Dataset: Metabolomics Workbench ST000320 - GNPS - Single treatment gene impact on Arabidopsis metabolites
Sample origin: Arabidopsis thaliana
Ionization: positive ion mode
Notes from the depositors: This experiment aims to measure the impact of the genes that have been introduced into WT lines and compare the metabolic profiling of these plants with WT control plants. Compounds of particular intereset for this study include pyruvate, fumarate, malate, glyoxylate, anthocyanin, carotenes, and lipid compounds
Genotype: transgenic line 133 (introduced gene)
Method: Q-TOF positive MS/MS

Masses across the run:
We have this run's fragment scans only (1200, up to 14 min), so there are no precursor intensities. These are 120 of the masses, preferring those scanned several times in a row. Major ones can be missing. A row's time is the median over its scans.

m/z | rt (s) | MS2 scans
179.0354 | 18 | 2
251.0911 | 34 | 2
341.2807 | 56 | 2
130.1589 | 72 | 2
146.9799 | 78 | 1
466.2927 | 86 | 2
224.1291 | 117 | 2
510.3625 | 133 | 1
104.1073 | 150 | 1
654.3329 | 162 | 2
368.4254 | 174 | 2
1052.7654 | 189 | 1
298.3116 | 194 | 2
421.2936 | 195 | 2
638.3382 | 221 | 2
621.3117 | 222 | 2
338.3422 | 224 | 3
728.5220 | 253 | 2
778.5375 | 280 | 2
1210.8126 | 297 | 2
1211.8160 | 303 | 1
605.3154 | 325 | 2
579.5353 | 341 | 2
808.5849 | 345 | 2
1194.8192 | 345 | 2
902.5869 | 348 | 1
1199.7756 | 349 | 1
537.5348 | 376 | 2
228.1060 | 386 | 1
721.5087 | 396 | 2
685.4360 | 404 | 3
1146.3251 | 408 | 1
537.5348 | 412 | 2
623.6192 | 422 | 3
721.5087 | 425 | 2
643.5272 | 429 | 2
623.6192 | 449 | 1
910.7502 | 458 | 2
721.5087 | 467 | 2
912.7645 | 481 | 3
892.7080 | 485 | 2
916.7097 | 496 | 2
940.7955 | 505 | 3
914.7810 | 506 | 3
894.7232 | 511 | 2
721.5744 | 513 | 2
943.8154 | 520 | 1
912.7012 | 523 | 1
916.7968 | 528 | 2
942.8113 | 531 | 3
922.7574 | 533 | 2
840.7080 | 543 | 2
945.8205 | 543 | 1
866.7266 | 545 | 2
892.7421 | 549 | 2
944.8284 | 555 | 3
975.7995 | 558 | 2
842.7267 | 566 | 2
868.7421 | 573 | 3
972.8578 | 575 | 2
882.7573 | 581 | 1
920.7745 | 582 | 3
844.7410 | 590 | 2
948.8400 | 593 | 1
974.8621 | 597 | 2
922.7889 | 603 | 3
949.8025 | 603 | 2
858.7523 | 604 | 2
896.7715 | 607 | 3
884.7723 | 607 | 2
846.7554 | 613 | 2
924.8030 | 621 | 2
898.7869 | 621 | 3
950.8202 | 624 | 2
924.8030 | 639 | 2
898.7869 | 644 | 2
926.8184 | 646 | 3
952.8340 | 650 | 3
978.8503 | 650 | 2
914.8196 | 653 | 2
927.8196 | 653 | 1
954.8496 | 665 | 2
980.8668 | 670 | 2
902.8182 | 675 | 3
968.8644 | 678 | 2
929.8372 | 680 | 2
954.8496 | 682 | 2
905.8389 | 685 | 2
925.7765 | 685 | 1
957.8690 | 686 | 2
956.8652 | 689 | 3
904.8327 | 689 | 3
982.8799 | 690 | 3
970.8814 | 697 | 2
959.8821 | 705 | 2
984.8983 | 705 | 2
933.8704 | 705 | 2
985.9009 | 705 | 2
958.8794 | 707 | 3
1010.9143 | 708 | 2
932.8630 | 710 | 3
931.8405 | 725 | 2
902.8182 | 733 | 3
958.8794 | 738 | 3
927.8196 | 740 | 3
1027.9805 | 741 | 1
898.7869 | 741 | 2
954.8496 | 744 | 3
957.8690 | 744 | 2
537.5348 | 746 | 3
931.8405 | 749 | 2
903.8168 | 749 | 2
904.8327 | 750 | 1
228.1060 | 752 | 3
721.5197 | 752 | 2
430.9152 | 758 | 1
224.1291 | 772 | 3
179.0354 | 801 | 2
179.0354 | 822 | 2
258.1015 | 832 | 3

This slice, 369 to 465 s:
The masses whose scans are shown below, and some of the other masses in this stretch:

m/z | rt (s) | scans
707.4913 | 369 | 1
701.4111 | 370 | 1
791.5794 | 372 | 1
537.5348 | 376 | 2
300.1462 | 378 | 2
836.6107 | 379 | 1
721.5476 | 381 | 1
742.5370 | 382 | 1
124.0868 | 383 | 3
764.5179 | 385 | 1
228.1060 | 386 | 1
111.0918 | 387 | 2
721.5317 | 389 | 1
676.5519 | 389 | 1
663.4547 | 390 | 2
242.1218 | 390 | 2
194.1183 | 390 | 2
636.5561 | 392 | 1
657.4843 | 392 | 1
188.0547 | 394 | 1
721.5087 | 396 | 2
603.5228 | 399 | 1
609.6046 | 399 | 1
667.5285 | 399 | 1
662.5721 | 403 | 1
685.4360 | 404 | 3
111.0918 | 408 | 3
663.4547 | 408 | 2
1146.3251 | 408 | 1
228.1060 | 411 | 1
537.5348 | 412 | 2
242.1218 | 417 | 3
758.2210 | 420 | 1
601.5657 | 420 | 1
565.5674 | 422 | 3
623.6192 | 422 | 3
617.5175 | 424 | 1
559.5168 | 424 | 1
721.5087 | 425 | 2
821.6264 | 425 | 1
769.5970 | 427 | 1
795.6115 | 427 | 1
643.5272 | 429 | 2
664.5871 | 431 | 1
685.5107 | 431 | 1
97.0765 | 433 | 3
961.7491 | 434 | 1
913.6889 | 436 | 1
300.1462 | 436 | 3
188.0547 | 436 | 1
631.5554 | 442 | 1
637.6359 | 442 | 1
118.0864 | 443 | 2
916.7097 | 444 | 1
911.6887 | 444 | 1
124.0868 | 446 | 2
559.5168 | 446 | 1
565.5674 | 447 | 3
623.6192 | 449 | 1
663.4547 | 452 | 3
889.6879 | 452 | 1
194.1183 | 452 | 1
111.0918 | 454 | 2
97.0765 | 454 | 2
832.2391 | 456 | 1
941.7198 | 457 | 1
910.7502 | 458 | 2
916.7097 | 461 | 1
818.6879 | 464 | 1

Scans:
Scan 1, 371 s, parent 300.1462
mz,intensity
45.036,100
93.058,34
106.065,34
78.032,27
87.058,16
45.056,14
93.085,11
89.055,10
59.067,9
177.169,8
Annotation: Small ions: 106.065 C7H8N+.

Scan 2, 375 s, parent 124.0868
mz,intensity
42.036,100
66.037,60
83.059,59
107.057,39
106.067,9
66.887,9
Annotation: Best ion formula, uncertain: C6H10N3+. This scan alone may not settle the call. Some main peaks are unassigned, so the spectrum may be mixed.

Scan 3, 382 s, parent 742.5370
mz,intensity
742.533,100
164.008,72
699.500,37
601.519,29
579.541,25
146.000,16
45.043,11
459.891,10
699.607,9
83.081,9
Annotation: Likely the lipid PE 34:0 (C39H78NO8P, [M+Na]+).
Fragment ions: m/z 742.533 precursor; m/z 164.008 C2H8NNaO4P+; m/z 146.000 C4H5NO3P+

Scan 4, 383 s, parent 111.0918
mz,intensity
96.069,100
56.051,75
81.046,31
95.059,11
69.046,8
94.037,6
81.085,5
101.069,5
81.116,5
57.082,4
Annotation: Composition C6H11N2+; not identified further.

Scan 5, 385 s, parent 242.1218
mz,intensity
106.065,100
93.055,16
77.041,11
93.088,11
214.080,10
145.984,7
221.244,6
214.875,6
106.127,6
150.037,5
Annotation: Small ions: 106.065 C7H8N+.

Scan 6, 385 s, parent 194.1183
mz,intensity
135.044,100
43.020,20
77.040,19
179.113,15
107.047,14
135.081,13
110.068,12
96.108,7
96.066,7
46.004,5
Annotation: Composition C11H16NO2+; not identified further.
Fragment ions: m/z 135.044 C8H7O2+

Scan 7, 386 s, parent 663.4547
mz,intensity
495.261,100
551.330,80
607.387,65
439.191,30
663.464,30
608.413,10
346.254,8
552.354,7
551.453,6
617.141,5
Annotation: Composition C42H64O4P+; not identified further. This scan alone may not settle the call.

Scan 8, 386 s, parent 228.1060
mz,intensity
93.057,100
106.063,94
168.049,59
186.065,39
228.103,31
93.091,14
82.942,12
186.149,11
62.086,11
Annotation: Best ion formula, uncertain: C11H18NO2S+. The call may need more than this one scan.

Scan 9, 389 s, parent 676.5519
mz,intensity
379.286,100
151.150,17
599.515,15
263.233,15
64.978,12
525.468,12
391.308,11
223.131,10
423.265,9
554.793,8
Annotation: Composition C41H74NO6+; not identified further. This scan alone may not settle the call.

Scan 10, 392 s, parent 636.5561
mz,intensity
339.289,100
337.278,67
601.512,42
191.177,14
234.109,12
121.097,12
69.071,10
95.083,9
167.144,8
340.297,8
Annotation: Likely formula C39H70O5 ([M+NH4]+, ion C39H74NO5+).

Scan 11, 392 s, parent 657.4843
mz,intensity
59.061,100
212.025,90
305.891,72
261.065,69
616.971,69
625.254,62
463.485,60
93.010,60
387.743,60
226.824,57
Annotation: Comes out with scan 10, and together they fit one molecule, C39H70O5, as [M+NH4]+ there and [M+K]+ here. That would make the ion C39H70KO5+.

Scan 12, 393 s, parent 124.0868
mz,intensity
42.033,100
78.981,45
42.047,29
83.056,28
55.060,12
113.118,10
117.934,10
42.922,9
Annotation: [M+H]+ of C6H9N3; best candidate, uncertain: 3,3'-Iminobispropanenitrile, N#CCCNCCC#N.
Fragment ions: m/z 42.033 C2H4N+
Chance of each structure for C6H9N3 [M+H]+: 3,3'-Iminobispropanenitrile, N#CCCNCCC#N (64%); 2,5-dimethylpyrimidin-4-amine, Cc1ncc(C)c(N)n1 (8%); something else (28%)

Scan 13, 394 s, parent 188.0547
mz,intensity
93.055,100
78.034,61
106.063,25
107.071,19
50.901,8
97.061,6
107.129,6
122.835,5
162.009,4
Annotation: Small ions: 107.071 C4H11O3+, 93.055 C3H9O3+, 78.034 C5H4N+.

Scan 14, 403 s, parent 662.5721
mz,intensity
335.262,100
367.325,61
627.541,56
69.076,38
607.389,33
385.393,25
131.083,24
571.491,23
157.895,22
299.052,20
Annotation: Best ion formula, uncertain: C41H76NO5+. Some main peaks are unassigned, so the spectrum may be mixed.

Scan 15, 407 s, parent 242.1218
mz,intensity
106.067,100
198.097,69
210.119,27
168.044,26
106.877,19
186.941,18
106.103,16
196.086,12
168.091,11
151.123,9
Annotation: Best ion formula, uncertain: C12H20NO2S+. The call may need more than this one scan. Some main peaks are unassigned, so the spectrum may be mixed.

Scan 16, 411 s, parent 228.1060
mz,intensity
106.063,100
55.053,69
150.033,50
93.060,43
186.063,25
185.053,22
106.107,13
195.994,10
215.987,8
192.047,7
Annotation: Best ion formula, uncertain: C11H18NO2S+. The call may need more than this one scan. Some main peaks are unassigned, so the spectrum may be mixed.

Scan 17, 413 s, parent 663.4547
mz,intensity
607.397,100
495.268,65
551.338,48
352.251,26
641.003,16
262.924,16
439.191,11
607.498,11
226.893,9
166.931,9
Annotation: Likely formula C42H63O4P ([M+H]+, ion C42H64O4P+).

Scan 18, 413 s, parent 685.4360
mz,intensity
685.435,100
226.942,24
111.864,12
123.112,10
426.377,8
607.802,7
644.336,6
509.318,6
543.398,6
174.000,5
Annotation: Composition C42H63NaO4P+; not identified further. This ion alone may not settle the call.

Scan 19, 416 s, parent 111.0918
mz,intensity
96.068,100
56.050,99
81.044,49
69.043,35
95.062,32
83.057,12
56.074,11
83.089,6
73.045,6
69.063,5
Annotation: Composition C6H11N2+; not identified further. Class: Azoles.
Fragment ions: m/z 81.044 C4H5N2+; m/z 56.050 C3H6N+

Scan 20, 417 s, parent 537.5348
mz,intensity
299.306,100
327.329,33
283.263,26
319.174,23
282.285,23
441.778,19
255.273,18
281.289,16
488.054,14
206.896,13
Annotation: Best ion formula, uncertain: C34H69N2O2+. This scan alone may not settle the call.

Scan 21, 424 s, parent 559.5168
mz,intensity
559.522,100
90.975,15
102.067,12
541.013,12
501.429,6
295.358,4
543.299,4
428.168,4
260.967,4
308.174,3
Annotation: Not annotated.

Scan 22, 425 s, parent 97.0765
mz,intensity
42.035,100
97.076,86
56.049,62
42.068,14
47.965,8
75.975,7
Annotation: Best ion formula, uncertain: C5H9N2+.

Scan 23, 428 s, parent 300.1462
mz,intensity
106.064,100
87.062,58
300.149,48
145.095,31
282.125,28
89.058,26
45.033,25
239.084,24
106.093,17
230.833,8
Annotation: Small ions: 45.033 C2H5O+.

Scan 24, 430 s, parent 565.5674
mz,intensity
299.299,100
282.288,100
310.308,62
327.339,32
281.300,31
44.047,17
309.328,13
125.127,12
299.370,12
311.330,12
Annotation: Best ion formula, uncertain: C36H73N2O2+. Some main peaks are unassigned, so the spectrum may be mixed.

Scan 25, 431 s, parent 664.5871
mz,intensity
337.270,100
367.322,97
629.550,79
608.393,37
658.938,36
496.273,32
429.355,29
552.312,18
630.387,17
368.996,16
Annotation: Composition C41H78NO5+; not identified further. Some main peaks are unassigned, so the spectrum may be mixed.

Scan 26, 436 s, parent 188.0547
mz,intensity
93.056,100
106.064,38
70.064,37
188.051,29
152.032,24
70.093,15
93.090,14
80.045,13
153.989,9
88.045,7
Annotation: Losses from the precursor: 2 H2O to 152.032. Small ions: 70.064 C4H8N+. Commonly read as 70.064 (proline immonium), though other structures fit.

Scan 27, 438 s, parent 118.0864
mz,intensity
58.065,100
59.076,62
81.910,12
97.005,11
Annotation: Composition C5H12NO2+; not identified further.
Fragment ions: m/z 58.065 C3H8N+

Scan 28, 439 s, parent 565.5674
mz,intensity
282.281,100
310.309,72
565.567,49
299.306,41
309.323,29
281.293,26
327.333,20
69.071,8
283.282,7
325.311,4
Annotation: Composition C36H73N2O2+; not identified further. This scan alone may not settle the call.

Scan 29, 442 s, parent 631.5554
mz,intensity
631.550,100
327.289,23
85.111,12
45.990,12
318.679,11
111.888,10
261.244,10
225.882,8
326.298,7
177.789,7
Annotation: Composition C38H76KN2O2+; not identified further. This ion alone may not settle the call.

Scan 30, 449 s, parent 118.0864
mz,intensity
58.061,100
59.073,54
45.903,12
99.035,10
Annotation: Composition C5H12NO2+; not identified further. Some main peaks are unassigned, so the spectrum may be mixed.

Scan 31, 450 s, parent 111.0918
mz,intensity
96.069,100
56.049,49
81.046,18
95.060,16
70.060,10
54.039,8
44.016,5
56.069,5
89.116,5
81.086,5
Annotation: Composition C6H11N2+; not identified further.
Fragment ions: m/z 95.060 C5H7N2+; m/z 56.049 C3H6N+

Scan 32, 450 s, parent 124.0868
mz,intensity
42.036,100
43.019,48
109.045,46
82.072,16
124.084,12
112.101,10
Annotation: Best ion formula, uncertain: C6H10N3+. Some main peaks are unassigned, so the spectrum may be mixed.

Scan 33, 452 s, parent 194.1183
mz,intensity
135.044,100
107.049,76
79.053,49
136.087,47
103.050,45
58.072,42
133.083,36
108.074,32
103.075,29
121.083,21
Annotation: Composition C11H16NO2+; not identified further.

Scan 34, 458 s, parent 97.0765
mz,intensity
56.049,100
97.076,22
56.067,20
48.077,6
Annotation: Composition C5H9N2+; not identified further.
Fragment ions: m/z 97.076 precursor; m/z 56.049 C3H6N+

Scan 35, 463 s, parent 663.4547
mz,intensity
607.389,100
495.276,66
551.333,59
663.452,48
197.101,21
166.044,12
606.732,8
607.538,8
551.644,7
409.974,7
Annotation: [M+H]+ of C42H63O4P; probably Tris(2,4-di-tert-butylphenyl)phosphate, CC(C)(C)c1ccc(OP(=O)(Oc2ccc(C(C)(C)C)cc2C(C)(C)C)Oc2ccc(C(C)(C)C)cc2C(C)(C)C)c(C(C)(C)C)c1 or a near isomer.

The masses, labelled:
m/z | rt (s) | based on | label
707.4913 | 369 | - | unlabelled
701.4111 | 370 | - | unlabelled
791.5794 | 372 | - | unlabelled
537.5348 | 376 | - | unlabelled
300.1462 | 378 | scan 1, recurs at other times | unlabelled (perhaps background, or a peak's tail)
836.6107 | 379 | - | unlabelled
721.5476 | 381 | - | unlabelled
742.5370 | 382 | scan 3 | likely PE 34:0, C39H78NO8P [M+Na]+
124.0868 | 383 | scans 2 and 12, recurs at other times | tentatively 3,3'-Iminobispropanenitrile, C6H9N3 [M+H]+ (perhaps background, or a peak's tail)
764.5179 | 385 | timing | probably [M+2Na-H]+ of the molecule that gives 742.5370 (likely PE 34:0)
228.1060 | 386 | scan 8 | tentatively C11H18NO2S+
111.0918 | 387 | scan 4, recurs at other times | probably C6H11N2+ (perhaps background, or a peak's tail)
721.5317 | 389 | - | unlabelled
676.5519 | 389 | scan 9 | probably C41H74NO6+
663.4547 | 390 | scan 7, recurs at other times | probably C42H64O4P+ (perhaps background, or a peak's tail)
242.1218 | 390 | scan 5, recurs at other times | unlabelled (perhaps background, or a peak's tail)
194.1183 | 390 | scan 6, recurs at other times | C11H16NO2+ (perhaps background, or a peak's tail)
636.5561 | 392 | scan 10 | probably C39H70O5 [M+NH4]+
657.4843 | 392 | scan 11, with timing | probably [M+K]+ of the molecule that gives 636.5561 (C39H70O5)
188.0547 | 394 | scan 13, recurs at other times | unlabelled (perhaps background, or a peak's tail)
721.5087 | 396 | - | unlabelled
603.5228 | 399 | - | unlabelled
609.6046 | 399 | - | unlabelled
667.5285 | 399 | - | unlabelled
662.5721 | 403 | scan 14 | tentatively C41H76NO5+ (the spectrum may be mixed)
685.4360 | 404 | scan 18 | probably C42H63NaO4P+
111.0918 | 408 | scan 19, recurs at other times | C6H11N2+ (perhaps background, or a peak's tail)
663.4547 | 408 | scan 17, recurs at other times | probably C42H63O4P [M+H]+ (perhaps background, or a peak's tail)
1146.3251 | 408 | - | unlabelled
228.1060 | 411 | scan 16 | tentatively C11H18NO2S+ (the spectrum may be mixed)
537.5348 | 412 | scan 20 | tentatively C34H69N2O2+
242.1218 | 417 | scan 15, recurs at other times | tentatively C12H20NO2S+ (the spectrum may be mixed) (perhaps background, or a peak's tail)
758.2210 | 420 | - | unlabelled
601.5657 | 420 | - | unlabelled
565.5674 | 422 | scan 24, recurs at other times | tentatively C36H73N2O2+ (the spectrum may be mixed) (perhaps background, or a peak's tail)
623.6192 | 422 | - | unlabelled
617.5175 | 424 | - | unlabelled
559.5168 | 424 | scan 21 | unlabelled
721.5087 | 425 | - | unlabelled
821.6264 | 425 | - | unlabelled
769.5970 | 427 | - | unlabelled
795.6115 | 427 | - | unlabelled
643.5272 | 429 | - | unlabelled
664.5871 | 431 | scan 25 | probably C41H78NO5+ (the spectrum may be mixed)
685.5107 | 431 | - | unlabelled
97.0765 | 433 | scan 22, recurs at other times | tentatively C5H9N2+ (perhaps background, or a peak's tail)
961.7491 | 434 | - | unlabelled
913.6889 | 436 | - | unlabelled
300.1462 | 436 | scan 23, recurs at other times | unlabelled (perhaps background, or a peak's tail)
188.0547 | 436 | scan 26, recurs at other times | unlabelled (perhaps background, or a peak's tail)
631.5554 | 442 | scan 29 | probably C38H76KN2O2+
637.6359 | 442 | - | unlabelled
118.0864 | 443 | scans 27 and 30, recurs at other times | C5H12NO2+ (perhaps background, or a peak's tail)
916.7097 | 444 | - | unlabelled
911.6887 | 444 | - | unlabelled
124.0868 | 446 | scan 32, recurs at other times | tentatively C6H10N3+ (the spectrum may be mixed) (perhaps background, or a peak's tail)
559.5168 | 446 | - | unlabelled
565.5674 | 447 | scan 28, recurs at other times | probably C36H73N2O2+ (perhaps background, or a peak's tail)
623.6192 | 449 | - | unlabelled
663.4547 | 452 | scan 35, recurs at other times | likely Tris(2,4-di-tert-butylphenyl)phosphate or an isomer, C42H63O4P [M+H]+, usually a lab contaminant (perhaps background, or a peak's tail)
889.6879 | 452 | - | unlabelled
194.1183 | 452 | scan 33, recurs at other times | probably C11H16NO2+ (perhaps background, or a peak's tail)
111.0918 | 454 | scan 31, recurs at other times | C6H11N2+ (perhaps background, or a peak's tail)
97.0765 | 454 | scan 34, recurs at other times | C5H9N2+ (perhaps background, or a peak's tail)
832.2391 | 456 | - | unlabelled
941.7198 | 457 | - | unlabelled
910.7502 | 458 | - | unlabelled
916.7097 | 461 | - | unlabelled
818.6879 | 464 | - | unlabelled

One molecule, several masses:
- At 382 s, 2 masses probably come from one molecule, likely PE 34:0 (C39H78NO8P): 742.5370 [M+Na]+ and 764.5179 [M+2Na-H]+.
- At 392 s, 2 masses probably come from one molecule, C39H70O5: 636.5561 [M+NH4]+ and 657.4843 [M+K]+.